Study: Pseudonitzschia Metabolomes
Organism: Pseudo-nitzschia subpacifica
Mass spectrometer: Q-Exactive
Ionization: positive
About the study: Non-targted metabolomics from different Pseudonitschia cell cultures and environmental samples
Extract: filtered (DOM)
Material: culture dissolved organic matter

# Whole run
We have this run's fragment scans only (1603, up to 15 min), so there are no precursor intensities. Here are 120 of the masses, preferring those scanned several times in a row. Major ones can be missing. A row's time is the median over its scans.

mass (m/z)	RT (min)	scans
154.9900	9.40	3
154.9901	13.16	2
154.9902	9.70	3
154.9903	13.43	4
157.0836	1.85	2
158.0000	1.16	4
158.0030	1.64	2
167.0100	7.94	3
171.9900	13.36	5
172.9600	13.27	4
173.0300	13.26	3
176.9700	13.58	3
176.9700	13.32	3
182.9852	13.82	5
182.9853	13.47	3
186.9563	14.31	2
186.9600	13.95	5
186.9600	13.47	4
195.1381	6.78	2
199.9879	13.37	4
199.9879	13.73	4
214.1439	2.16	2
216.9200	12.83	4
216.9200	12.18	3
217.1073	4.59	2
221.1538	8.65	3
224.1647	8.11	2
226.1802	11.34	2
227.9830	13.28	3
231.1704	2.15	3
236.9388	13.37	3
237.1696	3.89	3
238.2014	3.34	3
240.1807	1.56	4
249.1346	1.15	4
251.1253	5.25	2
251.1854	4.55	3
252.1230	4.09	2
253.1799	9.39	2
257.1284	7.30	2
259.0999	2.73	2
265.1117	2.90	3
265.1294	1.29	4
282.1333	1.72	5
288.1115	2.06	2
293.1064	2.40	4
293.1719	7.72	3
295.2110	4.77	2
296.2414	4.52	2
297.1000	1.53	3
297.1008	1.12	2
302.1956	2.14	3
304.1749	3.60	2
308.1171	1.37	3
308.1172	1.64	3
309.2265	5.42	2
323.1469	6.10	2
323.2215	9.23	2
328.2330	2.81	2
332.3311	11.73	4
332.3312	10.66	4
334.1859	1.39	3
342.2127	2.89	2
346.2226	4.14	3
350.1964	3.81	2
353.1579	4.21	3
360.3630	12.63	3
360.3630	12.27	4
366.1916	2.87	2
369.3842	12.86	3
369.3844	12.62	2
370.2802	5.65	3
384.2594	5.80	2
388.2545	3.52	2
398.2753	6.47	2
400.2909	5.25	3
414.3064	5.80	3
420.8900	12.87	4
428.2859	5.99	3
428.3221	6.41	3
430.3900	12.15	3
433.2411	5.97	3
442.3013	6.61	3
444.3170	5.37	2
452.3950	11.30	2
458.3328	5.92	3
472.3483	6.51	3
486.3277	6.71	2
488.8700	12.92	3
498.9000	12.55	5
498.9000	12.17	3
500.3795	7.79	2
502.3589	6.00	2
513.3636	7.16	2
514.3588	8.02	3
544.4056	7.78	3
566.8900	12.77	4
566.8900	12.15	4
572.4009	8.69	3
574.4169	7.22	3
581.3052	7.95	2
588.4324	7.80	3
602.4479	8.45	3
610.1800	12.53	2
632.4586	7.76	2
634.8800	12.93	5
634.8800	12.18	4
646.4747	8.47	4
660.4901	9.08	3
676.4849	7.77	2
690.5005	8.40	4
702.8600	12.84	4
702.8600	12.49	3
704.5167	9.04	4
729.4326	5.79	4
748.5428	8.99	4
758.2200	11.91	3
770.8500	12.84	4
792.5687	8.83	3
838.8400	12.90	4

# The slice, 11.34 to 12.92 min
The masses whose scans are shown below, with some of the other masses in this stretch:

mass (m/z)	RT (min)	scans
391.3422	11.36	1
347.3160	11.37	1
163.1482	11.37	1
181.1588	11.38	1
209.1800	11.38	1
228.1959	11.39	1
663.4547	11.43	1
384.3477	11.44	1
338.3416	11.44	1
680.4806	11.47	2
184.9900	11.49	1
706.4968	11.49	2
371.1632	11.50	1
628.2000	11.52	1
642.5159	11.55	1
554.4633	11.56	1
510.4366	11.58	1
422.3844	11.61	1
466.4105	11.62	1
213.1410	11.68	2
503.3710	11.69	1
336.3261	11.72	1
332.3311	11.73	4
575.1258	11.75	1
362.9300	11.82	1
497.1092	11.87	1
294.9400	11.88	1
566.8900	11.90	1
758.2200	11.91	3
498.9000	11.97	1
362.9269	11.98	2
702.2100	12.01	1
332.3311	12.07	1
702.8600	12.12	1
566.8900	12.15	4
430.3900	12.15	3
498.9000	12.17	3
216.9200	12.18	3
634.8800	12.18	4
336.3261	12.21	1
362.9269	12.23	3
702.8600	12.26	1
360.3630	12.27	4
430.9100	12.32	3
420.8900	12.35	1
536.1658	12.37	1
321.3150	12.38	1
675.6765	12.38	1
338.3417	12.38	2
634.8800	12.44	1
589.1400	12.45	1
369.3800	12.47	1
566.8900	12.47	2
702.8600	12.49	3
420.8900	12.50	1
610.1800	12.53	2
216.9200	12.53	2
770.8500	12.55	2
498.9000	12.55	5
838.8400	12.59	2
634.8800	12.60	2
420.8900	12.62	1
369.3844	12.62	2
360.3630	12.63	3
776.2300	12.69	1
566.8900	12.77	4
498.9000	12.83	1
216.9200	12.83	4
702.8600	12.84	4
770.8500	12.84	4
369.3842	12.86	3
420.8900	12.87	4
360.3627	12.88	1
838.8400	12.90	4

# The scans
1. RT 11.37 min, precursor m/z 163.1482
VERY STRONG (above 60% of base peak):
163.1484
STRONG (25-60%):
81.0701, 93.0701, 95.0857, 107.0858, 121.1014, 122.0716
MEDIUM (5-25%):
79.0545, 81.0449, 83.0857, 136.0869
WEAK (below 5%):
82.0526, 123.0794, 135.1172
Composition C12H19+; not identified further. Confidence 1.00.
Annotated peaks: 79.0545 = C6H7+ (C6H12 lost); 81.0701 = C6H9+ (C6H10 lost); 83.0857 = C6H11+ (C6H8 lost); 93.0701 = C7H9+ (C5H10 lost); 95.0857 = C7H11+ (C5H8 lost); 107.0858 = C8H11+ (C4H8 lost); 121.1014 = C9H13+ (C3H6 lost); 135.1172 = C10H15+ (C2H4 lost); 163.1484 = C12H19+ precursor

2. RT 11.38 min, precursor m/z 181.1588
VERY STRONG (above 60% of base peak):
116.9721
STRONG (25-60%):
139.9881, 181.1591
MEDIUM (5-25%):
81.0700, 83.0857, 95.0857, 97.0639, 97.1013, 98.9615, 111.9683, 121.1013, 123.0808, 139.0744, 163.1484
Composition C12H21O+; not identified further. Much of the strong signal is not assigned to this ion.

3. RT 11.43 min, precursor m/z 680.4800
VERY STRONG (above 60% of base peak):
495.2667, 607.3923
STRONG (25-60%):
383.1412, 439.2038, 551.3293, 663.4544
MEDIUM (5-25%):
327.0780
[M+NH4]+ of C42H63O4P, probably Tris(2,4-di-tert-butylphenyl)phosphate, CC(C)(C)c1ccc(OP(=O)(Oc2ccc(C(C)(C)C)cc2C(C)(C)C)Oc2ccc(C(C)(C)C)cc2C(C)(C)C)c(C(C)(C)C)c1. Confidence 0.84. Likely class: Organic phosphoric acids and derivatives.
Structure candidates for C42H63O4P [M+NH4]+, most likely first: Tris(2,4-di-tert-butylphenyl)phosphate, CC(C)(C)c1ccc(OP(=O)(Oc2ccc(C(C)(C)C)cc2C(C)(C)C)Oc2ccc(C(C)(C)C)cc2C(C)(C)C)c(C(C)(C)C)c1, p=84%; other, p=16%
Annotated peaks: 327.0780 = C18H16O4P+; 383.1412 = C22H24O4P+; 439.2038 = C26H32O4P+; 495.2667 = C30H40O4P+; 551.3293 = C34H48O4P+; 607.3923 = C38H56O4P+ (C4H11N lost); 663.4544 = C42H64O4P+ (NH3 lost)

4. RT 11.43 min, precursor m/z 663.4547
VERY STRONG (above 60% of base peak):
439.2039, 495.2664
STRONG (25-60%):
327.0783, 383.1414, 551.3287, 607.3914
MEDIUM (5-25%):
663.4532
Elutes with scan 3, and the two masses fit one molecule, C42H63O4P, as [M+NH4]+ there and [M+H]+ here. That would make the ion C42H64O4P+.
Annotated peaks: 327.0783 = C18H16O4P+; 383.1414 = C22H24O4P+; 439.2039 = C26H32O4P+; 495.2664 = C30H40O4P+; 551.3287 = C34H48O4P+; 607.3914 = C38H56O4P+ (C4H8 lost); 663.4532 = C42H64O4P+ precursor

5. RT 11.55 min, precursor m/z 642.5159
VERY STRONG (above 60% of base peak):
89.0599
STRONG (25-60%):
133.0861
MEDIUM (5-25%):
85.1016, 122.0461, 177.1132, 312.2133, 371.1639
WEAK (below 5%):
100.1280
C33H72NO10+; most likely C33H68O10 as [M+NH4]+. No structure assigned. This scan alone may not settle the call. Confidence 0.81.
Structure candidates for C33H68O10 [M+NH4]+, most likely first: CCCCCCCCCCCCCCCOCCOCCOCCOCCOCCOCCOCCOCCOCCO, p=37%; CCCCCCCCCCCCCC(C)OCCOCCOCCOCCOCCOCCOCCOCCOCCO (in silico), p=3%; other, p=60%
Annotated peaks: 85.1016 = C6H13+; 89.0599 = C4H9O2+; 133.0861 = C6H13O3+; 177.1132 = C8H17O4+

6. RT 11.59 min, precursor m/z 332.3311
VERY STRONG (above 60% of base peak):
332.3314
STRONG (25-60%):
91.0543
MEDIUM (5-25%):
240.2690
Tentatively Benzyl-dimethyl-tetradecylammonium, CCCCCCCCCCCCCC[N+](C)(C)Cc1ccccc1 or a related isomer (C23H42N, [M]+). Confidence 0.64. Likely class: Benzene and substituted derivatives.
Structure candidates for C23H42N [M]+, most likely first: Benzyl-dimethyl-tetradecylammonium, CCCCCCCCCCCCCC[N+](C)(C)Cc1ccccc1, p=32%; other, p=68%
Annotated peaks: 91.0543 = C7H7+; 240.2690 = C16H34N+ (C7H8 lost); 332.3314 = C23H42N+ precursor

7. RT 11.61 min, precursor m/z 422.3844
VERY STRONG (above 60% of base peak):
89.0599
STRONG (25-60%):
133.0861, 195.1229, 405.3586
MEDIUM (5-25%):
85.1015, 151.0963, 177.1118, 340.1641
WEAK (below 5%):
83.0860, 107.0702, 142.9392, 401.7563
Tentatively 2-[2-[2-(2-pentadecoxyethoxy)ethoxy]ethoxy]ethanol, CCCCCCCCCCCCCCCOCCOCCOCCOCCO or a related isomer (C23H48O5, [M+NH4]+). Confidence 0.51. Likely class: Organooxygen compounds.
Annotated peaks: 85.1015 = C6H13+; 107.0702 = C4H11O3+; 151.0963 = C6H15O4+; 195.1229 = C8H19O5+; 405.3586 = C23H49O5+ (NH3 lost)

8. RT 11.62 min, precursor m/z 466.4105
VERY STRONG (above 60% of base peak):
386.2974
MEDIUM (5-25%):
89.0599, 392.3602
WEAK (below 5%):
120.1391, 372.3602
Composition C25H56NO6+; not identified further. This scan alone may not settle the call. Much of the strong signal is not assigned to this ion.

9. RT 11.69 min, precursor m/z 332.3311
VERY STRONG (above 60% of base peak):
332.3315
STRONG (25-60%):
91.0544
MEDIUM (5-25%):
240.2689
[M]+ of C23H42N: Benzyl-dimethyl-tetradecylammonium, CCCCCCCCCCCCCC[N+](C)(C)Cc1ccccc1, or an isomer much like it. Confidence 0.97. Likely class: Benzene and substituted derivatives.
Annotated peaks: 91.0544 = C7H7+; 240.2689 = C16H34N+ (C7H8 lost); 332.3315 = C23H42N+ precursor

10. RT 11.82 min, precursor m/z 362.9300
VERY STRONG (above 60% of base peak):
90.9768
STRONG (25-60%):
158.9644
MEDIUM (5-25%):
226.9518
Likely salt cluster ion. Confidence 0.97.

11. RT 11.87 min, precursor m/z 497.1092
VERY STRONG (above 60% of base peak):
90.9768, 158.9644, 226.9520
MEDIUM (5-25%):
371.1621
Likely inorganic or metal-containing ion. Confidence 0.80.

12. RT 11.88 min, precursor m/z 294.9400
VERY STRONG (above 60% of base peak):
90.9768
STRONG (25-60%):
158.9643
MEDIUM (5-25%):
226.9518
Likely salt cluster ion. Confidence 0.80.

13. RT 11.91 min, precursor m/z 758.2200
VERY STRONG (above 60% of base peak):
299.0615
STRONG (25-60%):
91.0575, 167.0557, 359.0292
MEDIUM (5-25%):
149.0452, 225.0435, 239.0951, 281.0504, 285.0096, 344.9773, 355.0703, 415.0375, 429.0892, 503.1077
Likely siloxane background ion. Confidence 0.95.

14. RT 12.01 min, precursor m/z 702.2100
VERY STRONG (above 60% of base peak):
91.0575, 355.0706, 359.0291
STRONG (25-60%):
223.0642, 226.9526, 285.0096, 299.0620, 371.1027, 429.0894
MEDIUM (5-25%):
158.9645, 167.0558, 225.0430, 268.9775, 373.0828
Likely siloxane background ion. Confidence 0.95.

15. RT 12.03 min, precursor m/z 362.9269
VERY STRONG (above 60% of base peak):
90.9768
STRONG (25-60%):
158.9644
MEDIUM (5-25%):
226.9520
Likely salt cluster ion. Confidence 0.94.

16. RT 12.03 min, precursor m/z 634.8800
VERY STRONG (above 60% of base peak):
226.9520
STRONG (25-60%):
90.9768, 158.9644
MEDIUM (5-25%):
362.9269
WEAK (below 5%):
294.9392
Likely salt cluster ion. Confidence 0.80.

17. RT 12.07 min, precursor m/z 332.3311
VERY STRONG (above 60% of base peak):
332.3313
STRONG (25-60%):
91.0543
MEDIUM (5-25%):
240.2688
Tentatively Benzyl-dimethyl-tetradecylammonium, CCCCCCCCCCCCCC[N+](C)(C)Cc1ccccc1 or a related isomer (C23H42N, [M]+). Confidence 0.56. Likely class: Benzene and substituted derivatives.
Annotated peaks: 91.0543 = C7H7+; 240.2688 = C16H34N+ (C7H8 lost); 332.3313 = C23H42N+ precursor

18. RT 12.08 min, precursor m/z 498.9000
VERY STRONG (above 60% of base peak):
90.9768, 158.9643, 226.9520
Likely salt cluster ion. Confidence 0.96.

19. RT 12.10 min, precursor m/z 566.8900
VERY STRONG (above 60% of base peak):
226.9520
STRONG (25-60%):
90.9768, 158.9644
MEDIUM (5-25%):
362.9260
Likely salt cluster ion. Confidence 0.80.

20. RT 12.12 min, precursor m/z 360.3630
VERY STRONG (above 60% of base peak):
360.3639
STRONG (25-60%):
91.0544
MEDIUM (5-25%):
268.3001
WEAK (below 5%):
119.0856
Composition C25H46N+; not identified further. Confidence 1.00. Likely class: Benzene and substituted derivatives.
Annotated peaks: 91.0544 = C7H7+; 119.0856 = C9H11+; 268.3001 = C18H38N+ (C7H8 lost); 360.3639 = C25H46N+ precursor

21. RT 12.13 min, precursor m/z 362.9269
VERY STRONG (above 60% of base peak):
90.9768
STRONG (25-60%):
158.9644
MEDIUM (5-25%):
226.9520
Likely salt cluster ion. Confidence 0.94.

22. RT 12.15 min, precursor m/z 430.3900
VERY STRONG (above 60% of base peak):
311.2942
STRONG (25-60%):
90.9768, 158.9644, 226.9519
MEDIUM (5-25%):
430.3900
Composition C25H52NO4+; not identified further. This scan alone may not settle the call. Much of the strong signal is not assigned to this ion.

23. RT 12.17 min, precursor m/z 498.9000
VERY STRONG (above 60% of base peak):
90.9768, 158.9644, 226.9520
Likely salt cluster ion. Confidence 0.96.

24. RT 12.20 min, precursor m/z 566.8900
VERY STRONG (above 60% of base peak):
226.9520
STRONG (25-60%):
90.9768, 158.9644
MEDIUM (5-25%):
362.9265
Likely salt cluster ion. Confidence 0.80.

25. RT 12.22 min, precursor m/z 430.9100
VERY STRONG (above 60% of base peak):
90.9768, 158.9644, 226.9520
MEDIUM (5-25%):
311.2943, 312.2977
Likely salt cluster ion. Confidence 0.80.

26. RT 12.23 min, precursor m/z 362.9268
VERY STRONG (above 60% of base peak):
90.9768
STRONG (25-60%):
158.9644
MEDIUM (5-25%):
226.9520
Likely salt cluster ion. Confidence 0.94.

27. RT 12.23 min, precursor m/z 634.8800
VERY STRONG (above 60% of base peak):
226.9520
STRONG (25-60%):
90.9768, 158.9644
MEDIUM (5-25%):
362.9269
Likely salt cluster ion. Confidence 0.80.

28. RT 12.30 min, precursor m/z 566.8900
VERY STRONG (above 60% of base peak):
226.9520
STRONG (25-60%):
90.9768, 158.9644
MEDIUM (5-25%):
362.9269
Likely salt cluster ion. Confidence 0.80.

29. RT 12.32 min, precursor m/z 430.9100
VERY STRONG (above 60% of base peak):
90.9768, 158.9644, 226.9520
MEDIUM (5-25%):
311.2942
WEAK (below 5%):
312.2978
Likely salt cluster ion. Confidence 0.80.

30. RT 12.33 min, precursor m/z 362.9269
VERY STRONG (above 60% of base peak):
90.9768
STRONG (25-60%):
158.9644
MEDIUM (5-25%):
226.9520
Likely salt cluster ion. Confidence 0.94.

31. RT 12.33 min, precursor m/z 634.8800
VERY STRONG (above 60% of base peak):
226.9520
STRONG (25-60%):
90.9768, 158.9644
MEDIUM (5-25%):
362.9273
Likely salt cluster ion. Confidence 0.80.

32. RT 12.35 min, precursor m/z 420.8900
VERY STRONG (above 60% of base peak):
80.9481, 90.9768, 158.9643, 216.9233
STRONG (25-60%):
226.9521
Likely inorganic or metal-containing ion. Confidence 0.80.

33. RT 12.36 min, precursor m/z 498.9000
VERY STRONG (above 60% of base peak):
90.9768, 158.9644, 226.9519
Likely salt cluster ion. Confidence 0.96.

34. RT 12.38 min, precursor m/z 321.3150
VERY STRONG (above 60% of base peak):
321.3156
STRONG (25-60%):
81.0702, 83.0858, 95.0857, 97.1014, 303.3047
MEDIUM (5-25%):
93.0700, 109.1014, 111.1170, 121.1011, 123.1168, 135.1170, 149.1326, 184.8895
Composition C22H41O+; not identified further. Confidence 1.00. Likely class: Fatty Acyls. May be an in-source fragment.
Annotated peaks: 81.0702 = C6H9+; 83.0858 = C6H11+; 93.0700 = C7H9+; 95.0857 = C7H11+; 97.1014 = C7H13+; 109.1014 = C8H13+; 111.1170 = C8H15+; 121.1011 = C9H13+; 123.1168 = C9H15+; 135.1170 = C10H15+; 149.1326 = C11H17+; 303.3047 = C22H39+ (H2O lost); 321.3156 = C22H41O+ precursor

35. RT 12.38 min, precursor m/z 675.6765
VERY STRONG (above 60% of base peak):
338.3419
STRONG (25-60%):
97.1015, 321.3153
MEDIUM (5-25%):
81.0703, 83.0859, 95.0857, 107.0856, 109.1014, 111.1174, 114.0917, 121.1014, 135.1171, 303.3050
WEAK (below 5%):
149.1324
Composition C44H87N2O2+; not identified further. Confidence 0.99. Likely class: Fatty Acyls.
Annotated peaks: 81.0703 = C6H9+; 83.0859 = C6H11+; 95.0857 = C7H11+; 97.1015 = C7H13+; 107.0856 = C8H11+; 109.1014 = C8H13+; 111.1174 = C8H15+; 114.0917 = C6H12NO+; 121.1014 = C9H13+; 135.1171 = C10H15+; 149.1324 = C11H17+; 303.3050 = C22H39+; 321.3153 = C22H41O+; 338.3419 = C22H44NO+

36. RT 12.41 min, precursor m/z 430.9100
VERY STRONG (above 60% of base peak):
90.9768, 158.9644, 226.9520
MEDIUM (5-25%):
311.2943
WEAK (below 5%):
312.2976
Likely salt cluster ion. Confidence 0.80.

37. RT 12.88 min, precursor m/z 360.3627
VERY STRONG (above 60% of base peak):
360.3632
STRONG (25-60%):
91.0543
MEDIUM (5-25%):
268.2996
Composition C25H46N+; not identified further. Confidence 1.00. Likely class: Benzene and substituted derivatives.
Annotated peaks: 91.0543 = C7H7+; 268.2996 = C18H38N+ (C7H8 lost); 360.3632 = C25H46N+ precursor

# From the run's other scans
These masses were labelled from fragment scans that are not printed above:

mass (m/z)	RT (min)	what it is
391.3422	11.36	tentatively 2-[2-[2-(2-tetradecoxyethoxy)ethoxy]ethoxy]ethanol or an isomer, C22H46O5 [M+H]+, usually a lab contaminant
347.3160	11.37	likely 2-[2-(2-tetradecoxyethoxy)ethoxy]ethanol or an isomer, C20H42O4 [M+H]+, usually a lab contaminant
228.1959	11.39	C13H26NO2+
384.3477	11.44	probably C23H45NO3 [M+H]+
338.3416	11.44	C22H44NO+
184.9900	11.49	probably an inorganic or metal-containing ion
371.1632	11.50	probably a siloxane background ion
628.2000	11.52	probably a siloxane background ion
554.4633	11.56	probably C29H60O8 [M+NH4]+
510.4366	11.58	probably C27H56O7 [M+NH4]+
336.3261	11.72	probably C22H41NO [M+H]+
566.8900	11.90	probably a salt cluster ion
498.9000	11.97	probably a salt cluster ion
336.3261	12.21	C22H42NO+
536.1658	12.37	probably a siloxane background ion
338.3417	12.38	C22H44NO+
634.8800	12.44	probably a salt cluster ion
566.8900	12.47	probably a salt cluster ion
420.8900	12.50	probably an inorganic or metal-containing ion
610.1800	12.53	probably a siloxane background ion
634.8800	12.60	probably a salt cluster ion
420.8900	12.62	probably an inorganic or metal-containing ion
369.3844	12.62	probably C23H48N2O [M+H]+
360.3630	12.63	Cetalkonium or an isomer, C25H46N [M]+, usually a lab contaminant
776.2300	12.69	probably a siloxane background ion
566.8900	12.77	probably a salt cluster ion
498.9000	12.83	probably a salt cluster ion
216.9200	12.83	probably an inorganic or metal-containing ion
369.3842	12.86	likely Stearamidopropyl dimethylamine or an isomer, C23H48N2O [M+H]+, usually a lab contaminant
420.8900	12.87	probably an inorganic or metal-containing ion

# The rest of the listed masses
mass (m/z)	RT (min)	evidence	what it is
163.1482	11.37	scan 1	C12H19+
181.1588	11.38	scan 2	probably C12H21O+ (the spectrum may be mixed)
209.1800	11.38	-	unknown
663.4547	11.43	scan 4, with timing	probably [M+H]+ of the molecule that gives 680.4806 (likely Tris(2,4-di-tert-butylphenyl)phosphate), usually a lab contaminant
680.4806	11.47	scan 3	likely Tris(2,4-di-tert-butylphenyl)phosphate, C42H63O4P [M+NH4]+, usually a lab contaminant
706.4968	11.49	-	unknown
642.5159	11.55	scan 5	probably C33H68O10 [M+NH4]+
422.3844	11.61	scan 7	tentatively 2-[2-[2-(2-pentadecoxyethoxy)ethoxy]ethoxy]ethanol or an isomer, C23H48O5 [M+NH4]+, usually a lab contaminant
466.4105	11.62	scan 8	probably C25H56NO6+ (the spectrum may be mixed)
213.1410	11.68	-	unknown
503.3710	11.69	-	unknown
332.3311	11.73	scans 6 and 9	Benzyl-dimethyl-tetradecylammonium or an isomer, C23H42N [M]+, usually a lab contaminant
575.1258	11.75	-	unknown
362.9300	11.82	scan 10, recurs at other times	probably a salt cluster ion (perhaps background, or a peak's tail)
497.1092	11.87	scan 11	probably an inorganic or metal-containing ion
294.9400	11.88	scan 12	probably a salt cluster ion
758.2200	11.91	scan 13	probably a siloxane background ion
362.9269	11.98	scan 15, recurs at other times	probably a salt cluster ion (perhaps background, or a peak's tail)
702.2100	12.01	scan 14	probably a siloxane background ion
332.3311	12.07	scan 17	tentatively Benzyl-dimethyl-tetradecylammonium or an isomer, C23H42N [M]+, usually a lab contaminant
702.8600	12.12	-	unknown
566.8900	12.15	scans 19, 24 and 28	probably a salt cluster ion
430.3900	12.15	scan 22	probably C25H52NO4+ (the spectrum may be mixed)
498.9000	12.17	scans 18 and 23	probably a salt cluster ion
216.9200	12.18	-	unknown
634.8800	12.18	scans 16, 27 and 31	probably a salt cluster ion
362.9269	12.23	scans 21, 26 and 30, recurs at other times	probably a salt cluster ion (perhaps background, or a peak's tail)
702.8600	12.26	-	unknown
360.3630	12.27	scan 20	C25H46N+
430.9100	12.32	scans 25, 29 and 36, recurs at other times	probably a salt cluster ion (perhaps background, or a peak's tail)
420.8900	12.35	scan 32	probably an inorganic or metal-containing ion
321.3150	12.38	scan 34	C22H41O+
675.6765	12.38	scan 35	C44H87N2O2+
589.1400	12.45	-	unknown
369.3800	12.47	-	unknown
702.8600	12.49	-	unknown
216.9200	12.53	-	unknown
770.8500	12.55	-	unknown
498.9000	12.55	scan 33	probably a salt cluster ion
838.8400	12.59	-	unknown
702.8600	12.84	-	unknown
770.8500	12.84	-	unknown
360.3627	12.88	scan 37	C25H46N+
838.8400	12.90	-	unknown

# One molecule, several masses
- At 11.47 min, 2 masses probably come from one molecule, likely Tris(2,4-di-tert-butylphenyl)phosphate (C42H63O4P), usually a lab contaminant: 680.4806 [M+NH4]+ and 663.4547 [M+H]+.